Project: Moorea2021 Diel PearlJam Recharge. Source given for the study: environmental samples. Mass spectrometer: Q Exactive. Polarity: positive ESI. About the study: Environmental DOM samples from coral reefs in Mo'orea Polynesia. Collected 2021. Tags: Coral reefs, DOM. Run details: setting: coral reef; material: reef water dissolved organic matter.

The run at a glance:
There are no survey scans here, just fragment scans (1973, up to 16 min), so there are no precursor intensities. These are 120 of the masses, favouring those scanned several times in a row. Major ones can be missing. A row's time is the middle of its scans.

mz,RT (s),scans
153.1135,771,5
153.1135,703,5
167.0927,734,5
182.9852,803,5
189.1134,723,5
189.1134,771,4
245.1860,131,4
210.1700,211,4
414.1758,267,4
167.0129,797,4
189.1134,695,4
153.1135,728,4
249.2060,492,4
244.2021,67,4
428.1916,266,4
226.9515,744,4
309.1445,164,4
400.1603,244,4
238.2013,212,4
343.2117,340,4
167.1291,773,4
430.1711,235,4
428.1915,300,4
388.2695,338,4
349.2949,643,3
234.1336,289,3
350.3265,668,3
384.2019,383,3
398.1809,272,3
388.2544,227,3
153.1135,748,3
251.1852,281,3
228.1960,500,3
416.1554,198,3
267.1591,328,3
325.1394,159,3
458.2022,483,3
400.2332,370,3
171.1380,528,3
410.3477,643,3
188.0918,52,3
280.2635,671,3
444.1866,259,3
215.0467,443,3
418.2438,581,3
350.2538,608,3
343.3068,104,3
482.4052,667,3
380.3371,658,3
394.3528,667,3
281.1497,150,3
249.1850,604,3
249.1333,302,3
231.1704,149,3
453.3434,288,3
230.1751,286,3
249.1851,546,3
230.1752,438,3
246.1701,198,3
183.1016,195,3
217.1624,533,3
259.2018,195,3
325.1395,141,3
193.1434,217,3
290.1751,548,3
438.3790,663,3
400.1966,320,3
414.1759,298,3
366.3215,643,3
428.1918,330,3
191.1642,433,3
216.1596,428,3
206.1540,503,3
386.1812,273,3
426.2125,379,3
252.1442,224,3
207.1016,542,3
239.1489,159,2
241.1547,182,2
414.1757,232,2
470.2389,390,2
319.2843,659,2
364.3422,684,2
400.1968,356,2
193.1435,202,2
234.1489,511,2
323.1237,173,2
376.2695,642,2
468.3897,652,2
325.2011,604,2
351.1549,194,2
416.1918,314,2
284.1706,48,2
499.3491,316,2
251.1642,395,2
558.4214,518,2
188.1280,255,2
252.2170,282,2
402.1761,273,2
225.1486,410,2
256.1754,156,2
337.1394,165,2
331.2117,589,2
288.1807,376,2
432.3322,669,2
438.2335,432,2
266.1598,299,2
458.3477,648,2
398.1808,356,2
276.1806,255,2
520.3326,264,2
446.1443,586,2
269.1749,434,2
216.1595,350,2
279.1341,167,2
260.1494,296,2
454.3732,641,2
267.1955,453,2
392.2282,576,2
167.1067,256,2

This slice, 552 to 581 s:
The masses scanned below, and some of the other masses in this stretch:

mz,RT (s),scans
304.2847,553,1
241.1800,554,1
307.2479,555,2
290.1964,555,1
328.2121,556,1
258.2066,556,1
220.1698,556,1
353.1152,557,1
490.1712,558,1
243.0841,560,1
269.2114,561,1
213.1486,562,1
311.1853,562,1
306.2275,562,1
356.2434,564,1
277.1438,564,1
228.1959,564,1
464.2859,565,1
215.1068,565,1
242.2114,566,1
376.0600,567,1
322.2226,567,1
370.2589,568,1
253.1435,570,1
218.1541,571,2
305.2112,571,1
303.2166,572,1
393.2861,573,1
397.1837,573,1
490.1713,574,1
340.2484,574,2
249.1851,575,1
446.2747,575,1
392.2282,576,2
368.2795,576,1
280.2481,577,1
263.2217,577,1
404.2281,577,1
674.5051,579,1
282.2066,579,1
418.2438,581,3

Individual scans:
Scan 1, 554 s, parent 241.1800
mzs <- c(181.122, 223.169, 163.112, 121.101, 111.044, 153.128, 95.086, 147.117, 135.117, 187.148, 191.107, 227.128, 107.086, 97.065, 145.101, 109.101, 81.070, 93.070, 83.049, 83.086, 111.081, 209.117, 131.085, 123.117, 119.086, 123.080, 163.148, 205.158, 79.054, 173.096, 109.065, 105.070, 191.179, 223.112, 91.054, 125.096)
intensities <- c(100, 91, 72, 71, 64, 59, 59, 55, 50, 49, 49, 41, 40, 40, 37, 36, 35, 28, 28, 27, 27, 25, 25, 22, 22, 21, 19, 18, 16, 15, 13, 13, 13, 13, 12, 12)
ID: C14H25O3+; most likely C14H24O3 as [M+H]+. No structure assigned.
Annotated peaks: 79.054 C6H7+; 81.070 C6H9+; 83.049 C5H7O+; 83.086 C6H11+; 91.054 C7H7+; 93.070 C7H9+; 95.086 C7H11+; 97.065 C6H9O+; 105.070 C8H9+; 107.086 C8H11+; 109.065 C7H9O+; 109.101 C8H13+; 111.044 C6H7O2+; 111.081 C7H11O+; 119.086 C9H11+; 121.101 C9H13+; 123.080 C8H11O+; 123.117 C9H15+; 125.096 C8H13O+; 131.085 C10H11+; 135.117 C10H15+; 145.101 C11H13+; 147.117 C11H15+; 153.128 C10H17O+ loss of C4H8O2; 163.112 C11H15O+; 163.148 C12H19+ loss of C2H6O3; 181.122 C11H17O2+ loss of C3H8O; 187.148 C14H19+ loss of 3 H2O; 205.158 C14H21O+ loss of 2 H2O; 223.169 C14H23O2+ loss of H2O

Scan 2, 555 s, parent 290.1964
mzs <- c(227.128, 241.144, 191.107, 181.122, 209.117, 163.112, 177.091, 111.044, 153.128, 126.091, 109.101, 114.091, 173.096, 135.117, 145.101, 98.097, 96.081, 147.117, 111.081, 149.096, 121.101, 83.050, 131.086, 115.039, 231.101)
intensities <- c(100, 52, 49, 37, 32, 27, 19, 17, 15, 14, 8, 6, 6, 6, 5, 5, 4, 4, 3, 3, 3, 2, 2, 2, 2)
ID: The ion is C14H28NO5+.
Annotated peaks: 109.101 C8H13+; 111.044 C6H7O2+; 135.117 C10H15+; 145.101 C11H13+; 153.128 C10H17O+; 163.112 C11H15O+; 173.096 C12H13O+; 177.091 C11H13O2+; 181.122 C11H17O2+; 191.107 C12H15O2+; 209.117 C12H17O3+; 227.128 C12H19O4+; 241.144 C13H21O4+

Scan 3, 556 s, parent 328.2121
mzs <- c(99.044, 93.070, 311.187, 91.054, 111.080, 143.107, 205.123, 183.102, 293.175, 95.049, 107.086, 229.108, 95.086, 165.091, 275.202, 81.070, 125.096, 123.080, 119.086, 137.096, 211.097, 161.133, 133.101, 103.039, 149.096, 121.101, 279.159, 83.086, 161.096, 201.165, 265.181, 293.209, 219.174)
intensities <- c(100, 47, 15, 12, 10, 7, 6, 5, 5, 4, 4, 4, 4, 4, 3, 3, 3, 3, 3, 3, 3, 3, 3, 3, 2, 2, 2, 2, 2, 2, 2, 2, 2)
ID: C17H30NO5+; most likely C17H26O5 as [M+NH4]+. No structure assigned.
Annotated peaks: 91.054 C7H7+; 93.070 C7H9+; 95.049 C6H7O+; 99.044 C5H7O2+; 107.086 C8H11+; 111.080 C7H11O+; 143.107 C8H15O2+; 183.102 C10H15O3+; 293.175 C17H25O4+ loss of H2O + NH3

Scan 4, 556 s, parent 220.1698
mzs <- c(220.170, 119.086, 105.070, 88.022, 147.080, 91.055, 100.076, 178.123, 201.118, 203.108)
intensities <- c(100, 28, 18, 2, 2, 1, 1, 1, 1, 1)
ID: The ion is C14H22NO+.
Annotated peaks: 91.055 C7H7+; 100.076 C5H10NO+; 105.070 C8H9+; 119.086 C9H11+; 147.080 C10H11O+ loss of C4H11N; 178.123 C11H16NO+ loss of C3H6; 220.170 C14H22NO+ (precursor)

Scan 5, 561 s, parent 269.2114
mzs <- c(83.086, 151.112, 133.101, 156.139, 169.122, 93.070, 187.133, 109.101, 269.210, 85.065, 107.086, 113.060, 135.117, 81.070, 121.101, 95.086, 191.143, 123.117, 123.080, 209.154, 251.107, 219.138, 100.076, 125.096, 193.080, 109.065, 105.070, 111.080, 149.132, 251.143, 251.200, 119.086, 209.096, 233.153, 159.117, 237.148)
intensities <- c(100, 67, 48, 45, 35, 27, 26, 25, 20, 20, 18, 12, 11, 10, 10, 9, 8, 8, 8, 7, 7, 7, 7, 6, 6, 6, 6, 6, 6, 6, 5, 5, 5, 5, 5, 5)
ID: The ion is C16H29O3+.
Annotated peaks: 81.070 C6H9+; 83.086 C6H11+; 85.065 C5H9O+; 93.070 C7H9+; 95.086 C7H11+; 105.070 C8H9+; 107.086 C8H11+; 109.065 C7H9O+; 109.101 C8H13+; 111.080 C7H11O+; 113.060 C6H9O2+; 119.086 C9H11+; 121.101 C9H13+; 123.080 C8H11O+; 123.117 C9H15+; 125.096 C8H13O+; 133.101 C10H13+; 135.117 C10H15+; 149.132 C11H17+; 151.112 C10H15O+; 169.122 C10H17O2+; 187.133 C10H19O3+ loss of C6H10; 191.143 C13H19O+; 209.154 C13H21O2+ loss of C3H8O; 251.200 C16H27O2+ loss of H2O; 269.210 C16H29O3+ (precursor)

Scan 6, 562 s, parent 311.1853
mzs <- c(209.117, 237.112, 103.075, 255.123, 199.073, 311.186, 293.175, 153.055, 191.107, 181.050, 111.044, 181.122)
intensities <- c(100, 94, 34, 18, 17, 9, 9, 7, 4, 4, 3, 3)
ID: Ion formula probably C17H27O5+.
Annotated peaks: 103.075 C5H11O2+; 153.055 C8H9O3+; 181.050 C9H9O4+; 191.107 C12H15O2+; 209.117 C12H17O3+; 237.112 C13H17O4+ loss of C4H10O; 255.123 C13H19O5+ loss of C4H8; 293.175 C17H25O4+ loss of H2O; 311.186 C17H27O5+ (precursor)

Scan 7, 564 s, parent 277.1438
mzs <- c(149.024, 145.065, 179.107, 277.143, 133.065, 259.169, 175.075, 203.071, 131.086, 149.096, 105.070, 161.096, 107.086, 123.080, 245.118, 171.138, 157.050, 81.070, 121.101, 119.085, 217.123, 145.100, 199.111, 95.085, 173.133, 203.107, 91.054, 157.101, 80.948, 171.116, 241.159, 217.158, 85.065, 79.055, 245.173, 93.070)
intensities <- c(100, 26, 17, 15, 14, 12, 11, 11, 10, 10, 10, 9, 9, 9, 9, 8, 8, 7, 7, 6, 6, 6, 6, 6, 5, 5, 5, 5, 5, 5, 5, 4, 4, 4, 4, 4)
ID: The ion is C16H21O4+.
Annotated peaks: 79.055 C6H7+; 81.070 C6H9+; 85.065 C5H9O+; 91.054 C7H7+; 95.085 C7H11+; 105.070 C8H9+; 107.086 C8H11+; 119.085 C9H11+; 121.101 C9H13+; 123.080 C8H11O+; 131.086 C10H11+; 133.065 C9H9O+; 145.065 C10H9O+; 145.100 C11H13+; 149.024 C8H5O3+; 149.096 C10H13O+; 157.050 C7H9O4+; 157.101 C12H13+; 161.096 C11H13O+; 171.116 C13H15+; 173.133 C13H17+; 175.075 C11H11O2+; 179.107 C11H15O2+ loss of C5H6O2; 199.111 C14H15O+ loss of C2H6O3; 203.071 C12H11O3+ loss of C4H10O; 203.107 C13H15O2+ loss of C3H6O2; 217.123 C14H17O2+ loss of C2H4O2; 245.118 C15H17O3+ loss of CH4O; 277.143 C16H21O4+ (precursor)

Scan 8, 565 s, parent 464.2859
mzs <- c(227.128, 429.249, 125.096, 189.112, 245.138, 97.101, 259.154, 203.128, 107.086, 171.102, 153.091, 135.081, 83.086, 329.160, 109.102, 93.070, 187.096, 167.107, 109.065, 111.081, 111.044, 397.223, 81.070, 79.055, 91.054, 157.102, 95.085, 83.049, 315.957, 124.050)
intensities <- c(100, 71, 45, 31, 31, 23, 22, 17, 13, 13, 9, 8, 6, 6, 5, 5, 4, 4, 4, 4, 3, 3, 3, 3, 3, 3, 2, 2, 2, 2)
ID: C22H42NO9+; most likely C22H38O9 as [M+NH4]+. No structure assigned.
Annotated peaks: 83.086 C6H11+; 93.070 C7H9+; 97.101 C7H13+; 107.086 C8H11+; 109.102 C8H13+; 125.096 C8H13O+; 135.081 C9H11O+; 153.091 C9H13O2+; 171.102 C9H15O3+; 189.112 C9H17O4+; 203.128 C10H19O4+; 227.128 C12H19O4+; 245.138 C12H21O5+; 259.154 C13H23O5+; 429.249 C22H37O8+ loss of H2O + NH3
Possible structures for C22H38O9 [M+NH4]+ (probability): COC(=O)CCCCCCCC(=O)OCC(O)COC(=O)CCCCCCCC(=O)O (in silico), p=5%; COC(=O)CCCCCCCC(=O)OC(CO)COC(=O)CCCCCCCC(=O)O (in silico), p=4%; COC(=O)CCCCCCCC(=O)OCC(CO)OC(=O)CCCCCCCC(=O)O (in silico), p=4%; none of these, p=87%

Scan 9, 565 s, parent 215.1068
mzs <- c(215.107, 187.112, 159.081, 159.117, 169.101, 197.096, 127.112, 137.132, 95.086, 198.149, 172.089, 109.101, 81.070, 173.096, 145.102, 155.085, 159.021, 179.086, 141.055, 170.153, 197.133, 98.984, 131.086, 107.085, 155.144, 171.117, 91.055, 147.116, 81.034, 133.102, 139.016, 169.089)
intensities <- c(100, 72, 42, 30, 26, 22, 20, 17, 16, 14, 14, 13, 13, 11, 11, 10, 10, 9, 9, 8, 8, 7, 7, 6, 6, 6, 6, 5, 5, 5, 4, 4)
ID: The ion is C14H15O2+.
Annotated peaks: 81.034 C5H5O+; 81.070 C6H9+; 91.055 C7H7+; 95.086 C7H11+; 107.085 C8H11+; 131.086 C10H11+ loss of C4H4O2; 133.102 C10H13+ loss of C4H2O2; 145.102 C11H13+ loss of C3H2O2; 155.085 C12H11+ loss of C2H4O2; 159.081 C11H11O+ loss of C3H4O; 159.117 C12H15+ loss of C2O2; 169.101 C13H13+ loss of CH2O2; 171.117 C13H15+ loss of CO2; 172.089 C12H12O+•; 173.096 C12H13O+ loss of C2H2O; 179.086 C14H11+ loss of 2 H2O; 187.112 C13H15O+ loss of CO; 197.096 C14H13O+ loss of H2O; 215.107 C14H15O2+ (precursor)

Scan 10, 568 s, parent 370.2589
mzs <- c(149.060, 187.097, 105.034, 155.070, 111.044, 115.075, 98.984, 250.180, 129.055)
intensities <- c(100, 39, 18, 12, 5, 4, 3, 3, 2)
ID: The ion is C20H36NO5+. Likely class: Benzene and substituted derivatives.
Annotated peaks: 105.034 C7H5O+; 111.044 C6H7O2+; 149.060 C9H9O2+; 155.070 C8H11O3+; 187.097 C9H15O4+

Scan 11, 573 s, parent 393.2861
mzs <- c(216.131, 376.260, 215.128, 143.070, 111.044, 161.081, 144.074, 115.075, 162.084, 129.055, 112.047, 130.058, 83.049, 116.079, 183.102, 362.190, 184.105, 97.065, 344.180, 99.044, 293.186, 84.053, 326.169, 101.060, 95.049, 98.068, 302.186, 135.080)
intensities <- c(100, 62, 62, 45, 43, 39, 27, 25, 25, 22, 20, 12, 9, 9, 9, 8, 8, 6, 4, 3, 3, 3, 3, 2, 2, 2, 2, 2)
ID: Precursor loses NH3 to 376.260. Small ions: 161.081 C7H13O4+, 143.070 C7H11O3+, 129.055 C6H9O3+, 115.075 C6H11O2+, 111.044 C6H7O2+, 97.065 C6H9O+, 83.049 C5H7O+.

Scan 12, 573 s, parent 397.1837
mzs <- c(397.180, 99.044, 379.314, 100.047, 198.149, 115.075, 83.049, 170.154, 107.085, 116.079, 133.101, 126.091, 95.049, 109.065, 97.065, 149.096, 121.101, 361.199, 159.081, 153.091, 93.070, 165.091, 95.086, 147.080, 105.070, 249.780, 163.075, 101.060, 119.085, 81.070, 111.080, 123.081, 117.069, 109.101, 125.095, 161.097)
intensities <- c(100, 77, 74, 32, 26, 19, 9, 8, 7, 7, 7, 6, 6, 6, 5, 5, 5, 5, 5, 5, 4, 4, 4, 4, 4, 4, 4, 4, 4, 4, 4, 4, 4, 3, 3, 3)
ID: Small ions: 170.154 C10H20NO+, 165.091 C10H13O2+, 153.091 C9H13O2+, 147.080 C10H11O+, 133.101 C10H13+, 126.091 C7H12NO+, 121.101 C9H13+, 119.085 C9H11+, 115.075 C6H11O2+, 109.065 C7H9O+, 107.085 C8H11+, 105.070 C8H9+, 101.060 C5H9O2+, 99.044 C5H7O2+, 97.065 C6H9O+, 95.086 C7H11+, 95.049 C6H7O+, 93.070 C7H9+, 83.049 C5H7O+, 81.070 C6H9+.

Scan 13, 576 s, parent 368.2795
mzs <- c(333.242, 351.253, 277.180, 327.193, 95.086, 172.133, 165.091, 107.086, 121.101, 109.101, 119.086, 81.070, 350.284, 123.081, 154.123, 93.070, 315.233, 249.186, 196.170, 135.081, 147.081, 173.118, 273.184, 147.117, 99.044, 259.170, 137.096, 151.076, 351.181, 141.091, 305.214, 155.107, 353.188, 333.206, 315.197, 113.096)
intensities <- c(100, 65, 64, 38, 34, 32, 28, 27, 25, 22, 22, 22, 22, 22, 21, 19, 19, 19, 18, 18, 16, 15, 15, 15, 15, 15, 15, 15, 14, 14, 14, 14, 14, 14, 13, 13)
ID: The ion is C21H38NO4+.
Annotated peaks: 81.070 C6H9+; 93.070 C7H9+; 95.086 C7H11+; 99.044 C5H7O2+; 107.086 C8H11+; 109.101 C8H13+; 113.096 C7H13O+; 119.086 C9H11+; 121.101 C9H13+; 123.081 C8H11O+; 135.081 C9H11O+; 137.096 C9H13O+; 141.091 C8H13O2+; 147.081 C10H11O+; 147.117 C11H15+; 151.076 C9H11O2+; 154.123 C9H16NO+; 155.107 C9H15O2+; 165.091 C10H13O2+; 172.133 C9H18NO2+; 173.118 C9H17O3+; 196.170 C12H22NO+; 249.186 C16H25O2+; 315.233 C21H31O2+ loss of 2 H2O + NH3; 333.242 C21H33O3+ loss of H2O + NH3; 351.253 C21H35O4+ loss of NH3

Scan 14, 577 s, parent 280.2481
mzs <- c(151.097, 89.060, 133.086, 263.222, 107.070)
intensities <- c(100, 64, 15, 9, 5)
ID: C14H34NO4+; most likely C14H30O4 as [M+NH4]+. No structure assigned.
Annotated peaks: 107.070 C4H11O3+; 151.097 C6H15O4+; 263.222 C14H31O4+ loss of NH3
Possible structures for C14H30O4 [M+NH4]+ (probability): 2-[2-(2-octoxyethoxy)ethoxy]ethanol, CCCCCCCCOCCOCCOCCO, p=43%; none of these, p=57%

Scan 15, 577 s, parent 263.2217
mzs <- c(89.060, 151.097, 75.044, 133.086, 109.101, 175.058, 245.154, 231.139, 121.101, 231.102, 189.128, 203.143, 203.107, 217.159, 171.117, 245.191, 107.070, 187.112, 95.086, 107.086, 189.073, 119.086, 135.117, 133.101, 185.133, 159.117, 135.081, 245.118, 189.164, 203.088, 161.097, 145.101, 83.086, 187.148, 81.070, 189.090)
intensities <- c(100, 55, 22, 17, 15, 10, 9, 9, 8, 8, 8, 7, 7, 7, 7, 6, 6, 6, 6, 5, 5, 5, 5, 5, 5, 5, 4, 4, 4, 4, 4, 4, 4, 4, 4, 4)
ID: Appears at about the same time as scan 14, and the two masses fit one molecule, C14H30O4, as [M+NH4]+ there and [M+H]+ here. That would make the ion C14H31O4+.
Annotated peaks: 75.044 C3H7O2+; 81.070 C6H9+; 83.086 C6H11+; 95.086 C7H11+; 107.070 C4H11O3+; 107.086 C8H11+; 109.101 C8H13+; 119.086 C9H11+; 121.101 C9H13+; 133.101 C10H13+; 135.117 C10H15+; 151.097 C6H15O4+
Possible structures for C14H30O4 [M+H]+ (probability): 2-[2-(2-octoxyethoxy)ethoxy]ethanol, CCCCCCCCOCCOCCOCCO, p=14%; none of these, p=86%

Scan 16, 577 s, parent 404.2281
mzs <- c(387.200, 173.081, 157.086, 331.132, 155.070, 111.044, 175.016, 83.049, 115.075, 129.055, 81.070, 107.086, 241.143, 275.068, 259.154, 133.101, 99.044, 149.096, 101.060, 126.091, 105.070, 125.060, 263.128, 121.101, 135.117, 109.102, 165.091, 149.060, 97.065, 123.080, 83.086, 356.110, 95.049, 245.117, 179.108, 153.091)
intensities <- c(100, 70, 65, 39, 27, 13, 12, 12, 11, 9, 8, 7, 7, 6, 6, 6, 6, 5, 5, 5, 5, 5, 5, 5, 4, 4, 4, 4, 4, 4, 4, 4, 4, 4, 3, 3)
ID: The ion is C19H34NO8+.
Annotated peaks: 81.070 C6H9+; 83.049 C5H7O+; 99.044 C5H7O2+; 101.060 C5H9O2+; 105.070 C8H9+; 107.086 C8H11+; 109.102 C8H13+; 111.044 C6H7O2+; 115.075 C6H11O2+; 121.101 C9H13+; 125.060 C7H9O2+; 129.055 C6H9O3+; 133.101 C10H13+; 135.117 C10H15+; 149.096 C10H13O+; 155.070 C8H11O3+; 157.086 C8H13O3+; 165.091 C10H13O2+; 173.081 C8H13O4+; 241.143 C13H21O4+; 259.154 C13H23O5+; 387.200 C19H31O8+ loss of NH3

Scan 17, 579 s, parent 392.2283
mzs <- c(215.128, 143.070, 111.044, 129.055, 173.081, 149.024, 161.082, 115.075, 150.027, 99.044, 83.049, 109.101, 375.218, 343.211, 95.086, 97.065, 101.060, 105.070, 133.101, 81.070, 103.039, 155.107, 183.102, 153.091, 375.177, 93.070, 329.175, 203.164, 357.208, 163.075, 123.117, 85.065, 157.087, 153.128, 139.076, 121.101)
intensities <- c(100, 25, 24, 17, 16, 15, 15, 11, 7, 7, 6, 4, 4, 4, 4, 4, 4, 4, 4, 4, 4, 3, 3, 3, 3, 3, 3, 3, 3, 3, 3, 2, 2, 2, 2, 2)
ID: C18H34NO8+; most likely C18H30O8 as [M+NH4]+. No structure assigned.
Annotated peaks: 83.049 C5H7O+; 95.086 C7H11+; 97.065 C6H9O+; 99.044 C5H7O2+; 101.060 C5H9O2+; 109.101 C8H13+; 111.044 C6H7O2+; 115.075 C6H11O2+; 129.055 C6H9O3+; 143.070 C7H11O3+; 149.024 C8H5O3+; 161.082 C7H13O4+; 173.081 C8H13O4+; 215.128 C11H19O4+

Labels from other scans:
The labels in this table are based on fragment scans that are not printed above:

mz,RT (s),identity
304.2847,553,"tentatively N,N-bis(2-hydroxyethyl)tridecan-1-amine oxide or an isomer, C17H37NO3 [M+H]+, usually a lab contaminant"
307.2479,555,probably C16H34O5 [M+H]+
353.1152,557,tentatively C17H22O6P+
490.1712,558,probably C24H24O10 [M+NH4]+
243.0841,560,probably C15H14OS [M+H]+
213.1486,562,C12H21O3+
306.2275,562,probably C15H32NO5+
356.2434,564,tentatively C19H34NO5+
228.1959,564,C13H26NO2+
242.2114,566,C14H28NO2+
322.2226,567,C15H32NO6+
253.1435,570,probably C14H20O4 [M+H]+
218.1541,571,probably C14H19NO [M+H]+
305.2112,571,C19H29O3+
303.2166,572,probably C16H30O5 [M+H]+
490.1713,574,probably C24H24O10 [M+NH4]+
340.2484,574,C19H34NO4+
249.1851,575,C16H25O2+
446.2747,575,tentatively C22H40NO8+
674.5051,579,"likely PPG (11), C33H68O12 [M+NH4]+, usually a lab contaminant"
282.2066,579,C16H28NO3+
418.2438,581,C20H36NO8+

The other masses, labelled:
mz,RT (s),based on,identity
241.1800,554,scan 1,probably C14H24O3 [M+H]+
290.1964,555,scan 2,C14H28NO5+
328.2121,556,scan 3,probably C17H26O5 [M+NH4]+
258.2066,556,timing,probably [M+NH4]+ of the molecule that gives 241.1800 (C14H24O3)
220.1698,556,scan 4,C14H22NO+
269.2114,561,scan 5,C16H29O3+
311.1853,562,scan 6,tentatively C17H27O5+
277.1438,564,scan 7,C16H21O4+
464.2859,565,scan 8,probably C22H38O9 [M+NH4]+
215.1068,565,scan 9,C14H15O2+
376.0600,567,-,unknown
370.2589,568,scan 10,C20H36NO5+
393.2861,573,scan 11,unknown
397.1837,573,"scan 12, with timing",probably [M+Na]+ of the molecule that gives 392.2282 (C18H30O8)
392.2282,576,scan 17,probably C18H30O8 [M+NH4]+
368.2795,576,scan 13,C21H38NO4+
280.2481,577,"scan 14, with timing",probably [M+NH4]+ of the molecule that gives 263.2217 (C14H30O4)
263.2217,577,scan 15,probably C14H30O4 [M+H]+
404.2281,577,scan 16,C19H34NO8+

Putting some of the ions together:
- At 554 s, 2 masses probably come from one molecule, C14H24O3: 241.1800 [M+H]+ and 258.2066 [M+NH4]+.
- At 576 s, 2 masses probably come from one molecule, C18H30O8: 392.2282 [M+NH4]+ and 397.1837 [M+Na]+.
- At 577 s, 2 masses probably come from one molecule, C14H30O4: 263.2217 [M+H]+ and 280.2481 [M+NH4]+.